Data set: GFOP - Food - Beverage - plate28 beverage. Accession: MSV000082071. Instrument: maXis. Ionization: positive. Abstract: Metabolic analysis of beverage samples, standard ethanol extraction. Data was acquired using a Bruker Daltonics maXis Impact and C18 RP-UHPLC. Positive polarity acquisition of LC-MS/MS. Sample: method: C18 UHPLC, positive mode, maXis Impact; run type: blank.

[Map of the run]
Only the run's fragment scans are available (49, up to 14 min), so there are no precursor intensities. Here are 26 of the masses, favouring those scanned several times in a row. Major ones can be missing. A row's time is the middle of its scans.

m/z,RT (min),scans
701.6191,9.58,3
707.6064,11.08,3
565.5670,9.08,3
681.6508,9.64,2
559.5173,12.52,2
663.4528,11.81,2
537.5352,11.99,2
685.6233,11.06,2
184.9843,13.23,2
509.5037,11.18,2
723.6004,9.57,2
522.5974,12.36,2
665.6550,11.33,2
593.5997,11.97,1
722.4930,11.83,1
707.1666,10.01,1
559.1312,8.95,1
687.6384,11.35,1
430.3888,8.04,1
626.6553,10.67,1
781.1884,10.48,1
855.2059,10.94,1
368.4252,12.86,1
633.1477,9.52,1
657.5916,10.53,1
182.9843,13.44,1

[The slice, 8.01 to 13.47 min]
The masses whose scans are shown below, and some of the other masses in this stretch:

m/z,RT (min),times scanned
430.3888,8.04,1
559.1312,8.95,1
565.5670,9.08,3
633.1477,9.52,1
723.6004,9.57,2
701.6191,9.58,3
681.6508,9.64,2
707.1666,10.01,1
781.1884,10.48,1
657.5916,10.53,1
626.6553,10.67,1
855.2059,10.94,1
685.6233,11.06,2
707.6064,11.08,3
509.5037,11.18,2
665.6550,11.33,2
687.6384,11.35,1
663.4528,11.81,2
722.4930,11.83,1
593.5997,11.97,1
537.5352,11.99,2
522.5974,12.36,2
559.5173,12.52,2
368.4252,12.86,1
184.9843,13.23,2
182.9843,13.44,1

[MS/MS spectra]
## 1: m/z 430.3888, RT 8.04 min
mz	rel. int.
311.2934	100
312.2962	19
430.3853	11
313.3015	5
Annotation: [M]+ of C25H52NO4; a weak lead is bis(2-hydroxyethyl)-methyl-(2-octadecanoyloxyethyl)azanium, CCCCCCCCCCCCCCCCCC(=O)OCC[N+](C)(CCO)CCO or something close to it.

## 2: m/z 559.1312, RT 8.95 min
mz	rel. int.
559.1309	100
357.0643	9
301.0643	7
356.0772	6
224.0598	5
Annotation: Reads as siloxane background ion. A better scan would help confirm this.

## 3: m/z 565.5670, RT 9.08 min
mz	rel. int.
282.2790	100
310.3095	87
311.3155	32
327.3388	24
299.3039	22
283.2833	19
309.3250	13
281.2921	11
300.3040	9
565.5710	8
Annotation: [M+H]+ of C36H72N2O2; a weak lead is N-[2-(hexadecanoylamino)ethyl]octadecanamide, CCCCCCCCCCCCCCCCCC(=O)NCCNC(=O)CCCCCCCCCCCCCCC or something close to it.

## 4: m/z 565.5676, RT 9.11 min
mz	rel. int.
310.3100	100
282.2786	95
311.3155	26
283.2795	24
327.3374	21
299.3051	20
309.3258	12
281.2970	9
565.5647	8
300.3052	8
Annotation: [M+H]+ of C36H72N2O2; a weak lead is N-[2-(hexadecanoylamino)ethyl]octadecanamide, CCCCCCCCCCCCCCCCCC(=O)NCCNC(=O)CCCCCCCCCCCCCCC or something close to it. Likely class: Fatty Acyls.

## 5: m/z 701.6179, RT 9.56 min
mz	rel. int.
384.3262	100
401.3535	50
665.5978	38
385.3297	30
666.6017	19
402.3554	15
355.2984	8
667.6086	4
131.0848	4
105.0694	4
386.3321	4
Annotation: Best ion formula, uncertain: C44H81N2O4+. Likely class: Fatty Acyls.
Chance of each structure for C44H80N2O4 [M+H]+: 0.28 CCCCCCC(O)CCCCCCCCCCC(=O)NCc1cccc(CNC(=O)CCCCCCCCCCC(O)CCCCCC)c1; 0.17 CCCCCCC(O)CCCCCCCCCCC(=O)NCc1ccc(CNC(=O)CCCCCCCCCCC(O)CCCCCC)cc1; 0.03 CCCCCCCC(O)CCCCCCCCCC(=O)NCc1cccc(CNC(=O)CCCCCCCCCC(O)CCCCCCC)c1; 0.52 something else

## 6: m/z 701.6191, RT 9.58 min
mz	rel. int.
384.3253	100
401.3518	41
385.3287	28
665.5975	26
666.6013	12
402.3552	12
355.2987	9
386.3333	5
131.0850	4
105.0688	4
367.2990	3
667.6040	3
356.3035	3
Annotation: Best ion formula, uncertain: C44H81N2O4+.
Chance of each structure for C44H80N2O4 [M+H]+: 0.28 CCCCCCC(O)CCCCCCCCCCC(=O)NCc1cccc(CNC(=O)CCCCCCCCCCC(O)CCCCCC)c1; 0.17 CCCCCCC(O)CCCCCCCCCCC(=O)NCc1ccc(CNC(=O)CCCCCCCCCCC(O)CCCCCC)cc1; 0.03 CCCCCCCC(O)CCCCCCCCCC(=O)NCc1cccc(CNC(=O)CCCCCCCCCC(O)CCCCCCC)c1; 0.52 something else

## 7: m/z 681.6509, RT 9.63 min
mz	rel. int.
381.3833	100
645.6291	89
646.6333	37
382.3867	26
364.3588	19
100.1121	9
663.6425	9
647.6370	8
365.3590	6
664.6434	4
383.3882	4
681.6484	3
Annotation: [M+H]+ of C42H84N2O4; a weak lead is CCCCCCC(O)CCCCCCCCCCC(=O)NCCCCCCNC(=O)CCCCCCCCCCC(O)CCCCCC or something close to it.

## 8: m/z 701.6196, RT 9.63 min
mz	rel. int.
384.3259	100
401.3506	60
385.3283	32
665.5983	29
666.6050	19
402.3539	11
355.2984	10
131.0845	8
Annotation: Best ion formula, uncertain: C44H81N2O4+. Likely class: Fatty Acyls.
Chance of each structure for C44H80N2O4 [M+H]+: 0.28 CCCCCCC(O)CCCCCCCCCCC(=O)NCc1cccc(CNC(=O)CCCCCCCCCCC(O)CCCCCC)c1; 0.17 CCCCCCC(O)CCCCCCCCCCC(=O)NCc1ccc(CNC(=O)CCCCCCCCCCC(O)CCCCCC)cc1; 0.03 CCCCCCCC(O)CCCCCCCCCC(=O)NCc1cccc(CNC(=O)CCCCCCCCCC(O)CCCCCCC)c1; 0.52 something else

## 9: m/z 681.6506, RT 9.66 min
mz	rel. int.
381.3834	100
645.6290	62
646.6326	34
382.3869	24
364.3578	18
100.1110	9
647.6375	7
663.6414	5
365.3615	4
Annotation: [M+H]+ of C42H84N2O4; a weak lead is CCCCCCC(O)CCCCCCCCCCC(=O)NCCCCCCNC(=O)CCCCCCCCCCC(O)CCCCCC or something close to it.

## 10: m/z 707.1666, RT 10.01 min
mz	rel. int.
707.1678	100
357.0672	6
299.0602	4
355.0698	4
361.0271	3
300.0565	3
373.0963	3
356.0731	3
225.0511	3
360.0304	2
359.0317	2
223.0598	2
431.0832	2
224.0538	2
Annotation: Reads as siloxane background ion.

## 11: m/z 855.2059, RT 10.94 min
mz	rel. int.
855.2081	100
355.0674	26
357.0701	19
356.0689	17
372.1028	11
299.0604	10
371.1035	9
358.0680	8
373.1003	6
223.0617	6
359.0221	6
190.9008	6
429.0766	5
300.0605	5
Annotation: Reads as siloxane background ion.

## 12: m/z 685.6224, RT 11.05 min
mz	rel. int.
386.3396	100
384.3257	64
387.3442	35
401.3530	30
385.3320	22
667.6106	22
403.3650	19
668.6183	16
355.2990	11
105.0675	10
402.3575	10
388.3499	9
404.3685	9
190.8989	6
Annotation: Best ion formula, uncertain: C44H81N2O3+.
Chance of each structure for C44H80N2O3 [M+H]+: 0.26 CCCCCCCCCCCCCCCCCC(=O)NCc1cccc(CNC(=O)CCCCCCCCCCC(O)CCCCCC)c1; 0.74 something else

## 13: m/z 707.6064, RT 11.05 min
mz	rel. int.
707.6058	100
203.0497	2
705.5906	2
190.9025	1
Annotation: Best ion formula, uncertain: C44H84ClN2S+. A better scan would help confirm this.

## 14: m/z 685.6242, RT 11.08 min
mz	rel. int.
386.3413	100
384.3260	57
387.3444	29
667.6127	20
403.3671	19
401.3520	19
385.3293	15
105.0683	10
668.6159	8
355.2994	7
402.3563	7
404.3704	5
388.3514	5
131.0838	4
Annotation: Best ion formula, uncertain: C44H81N2O3+.
Chance of each structure for C44H80N2O3 [M+H]+: 0.26 CCCCCCCCCCCCCCCCCC(=O)NCc1cccc(CNC(=O)CCCCCCCCCCC(O)CCCCCC)c1; 0.74 something else

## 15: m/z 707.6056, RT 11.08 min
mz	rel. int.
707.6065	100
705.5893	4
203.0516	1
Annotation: Best ion formula, uncertain: C44H84ClN2S+. A better scan would help confirm this.

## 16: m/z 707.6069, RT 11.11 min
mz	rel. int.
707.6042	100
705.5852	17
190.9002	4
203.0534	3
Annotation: Best ion formula, uncertain: C44H84ClN2S+. A better scan would help confirm this.

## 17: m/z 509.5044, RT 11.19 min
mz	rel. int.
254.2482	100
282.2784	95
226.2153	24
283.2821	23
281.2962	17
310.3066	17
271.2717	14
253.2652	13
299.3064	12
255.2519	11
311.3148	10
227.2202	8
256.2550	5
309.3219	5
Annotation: [M+H]+ of C32H64N2O2; a weak lead is N-[2-(tetradecanoylamino)ethyl]hexadecanamide, CCCCCCCCCCCCCCCC(=O)NCCNC(=O)CCCCCCCCCCCCC or something close to it. Likely class: Fatty Acyls.

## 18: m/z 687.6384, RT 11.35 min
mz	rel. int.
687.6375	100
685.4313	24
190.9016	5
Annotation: Composition C42H84N2NaO3+; not identified further. Another ion of the same compound would help confirm this.

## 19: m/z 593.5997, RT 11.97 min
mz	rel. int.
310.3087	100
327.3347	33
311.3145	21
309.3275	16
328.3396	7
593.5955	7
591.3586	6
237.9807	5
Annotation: Best ion formula, uncertain: C38H77N2O2+. This spectrum alone may not be enough to confirm it.
Chance of each structure for C38H76N2O2 [M+H]+: 0.39 CCCCCCCCCCCCCCCCCC(=O)NCCNC(=O)CCCCCCCCCCCCCCCCC; 0.61 something else

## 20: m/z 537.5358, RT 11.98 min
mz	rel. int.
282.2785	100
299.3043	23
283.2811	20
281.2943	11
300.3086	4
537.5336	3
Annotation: [M+H]+ of C34H68N2O2; a weak lead is N-[2-(hexadecanoylamino)ethyl]hexadecanamide, CCCCCCCCCCCCCCCC(=O)NCCNC(=O)CCCCCCCCCCCCCCC or something close to it.

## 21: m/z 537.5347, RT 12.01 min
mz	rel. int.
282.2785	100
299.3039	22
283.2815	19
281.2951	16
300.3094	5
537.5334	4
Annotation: [M+H]+ of C34H68N2O2; a weak lead is N-[2-(hexadecanoylamino)ethyl]hexadecanamide, CCCCCCCCCCCCCCCC(=O)NCCNC(=O)CCCCCCCCCCCCCCC or something close to it.

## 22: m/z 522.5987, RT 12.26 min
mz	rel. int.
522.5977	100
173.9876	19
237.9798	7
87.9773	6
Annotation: Composition C36H76N+; not identified further. A better scan would help confirm this.

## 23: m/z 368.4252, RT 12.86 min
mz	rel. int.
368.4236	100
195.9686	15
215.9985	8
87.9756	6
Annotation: Best ion formula, uncertain: C25H54N+.

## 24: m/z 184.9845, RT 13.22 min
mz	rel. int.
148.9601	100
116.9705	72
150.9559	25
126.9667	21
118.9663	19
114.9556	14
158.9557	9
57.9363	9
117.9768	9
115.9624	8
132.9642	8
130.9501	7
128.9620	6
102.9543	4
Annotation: Reads as inorganic or metal-containing ion.

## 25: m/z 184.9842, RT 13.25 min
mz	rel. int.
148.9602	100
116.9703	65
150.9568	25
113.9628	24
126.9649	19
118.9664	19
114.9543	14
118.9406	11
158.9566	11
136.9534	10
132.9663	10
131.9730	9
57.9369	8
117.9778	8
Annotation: Reads as inorganic or metal-containing ion.

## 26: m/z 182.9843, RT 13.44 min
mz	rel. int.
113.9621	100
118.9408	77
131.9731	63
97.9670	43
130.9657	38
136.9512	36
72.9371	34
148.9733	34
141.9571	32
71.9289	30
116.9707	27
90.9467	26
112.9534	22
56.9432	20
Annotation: Reads as inorganic or metal-containing ion.

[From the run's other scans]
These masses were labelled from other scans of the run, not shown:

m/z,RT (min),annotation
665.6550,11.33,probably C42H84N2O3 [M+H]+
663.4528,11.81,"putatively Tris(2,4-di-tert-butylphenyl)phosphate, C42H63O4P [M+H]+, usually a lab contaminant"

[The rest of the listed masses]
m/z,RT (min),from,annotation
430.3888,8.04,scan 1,"tentatively bis(2-hydroxyethyl)-methyl-(2-octadecanoyloxyethyl)azanium or an isomer, C25H52NO4 [M]+, usually a lab contaminant"
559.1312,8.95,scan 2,probably a siloxane background ion
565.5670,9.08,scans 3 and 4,"tentatively N-[2-(hexadecanoylamino)ethyl]octadecanamide or an isomer, C36H72N2O2 [M+H]+, usually a lab contaminant"
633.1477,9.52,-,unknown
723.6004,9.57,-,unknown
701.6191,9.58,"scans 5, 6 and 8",tentatively C44H81N2O4+
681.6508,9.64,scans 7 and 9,"tentatively CCCCCCC(O)CCCCCCCCCCC(=O)NCCCCCCNC(=O)CCCCCCCCCCC(O)CCCCCC or an isomer, C42H84N2O4 [M+H]+, usually a lab contaminant"
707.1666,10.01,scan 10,probably a siloxane background ion
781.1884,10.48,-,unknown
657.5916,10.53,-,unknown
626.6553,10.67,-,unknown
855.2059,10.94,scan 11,probably a siloxane background ion
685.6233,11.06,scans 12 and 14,tentatively C44H81N2O3+
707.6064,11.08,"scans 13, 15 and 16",tentatively C44H84ClN2S+
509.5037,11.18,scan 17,"tentatively N-[2-(tetradecanoylamino)ethyl]hexadecanamide or an isomer, C32H64N2O2 [M+H]+, usually a lab contaminant"
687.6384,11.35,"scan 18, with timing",probably [M+Na]+ of the molecule that gives 665.6550 (C42H84N2O3)
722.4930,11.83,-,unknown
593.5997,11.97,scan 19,tentatively C38H77N2O2+
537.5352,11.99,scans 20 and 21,"tentatively N-[2-(hexadecanoylamino)ethyl]hexadecanamide or an isomer, C34H68N2O2 [M+H]+, usually a lab contaminant"
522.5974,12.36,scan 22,probably C36H76N+
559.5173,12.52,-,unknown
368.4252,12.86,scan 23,tentatively C25H54N+
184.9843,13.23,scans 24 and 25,probably an inorganic or metal-containing ion
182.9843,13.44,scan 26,probably an inorganic or metal-containing ion

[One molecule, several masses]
- At 11.33 min, 2 masses probably come from one molecule, C42H84N2O3: 665.6550 [M+H]+ and 687.6384 [M+Na]+.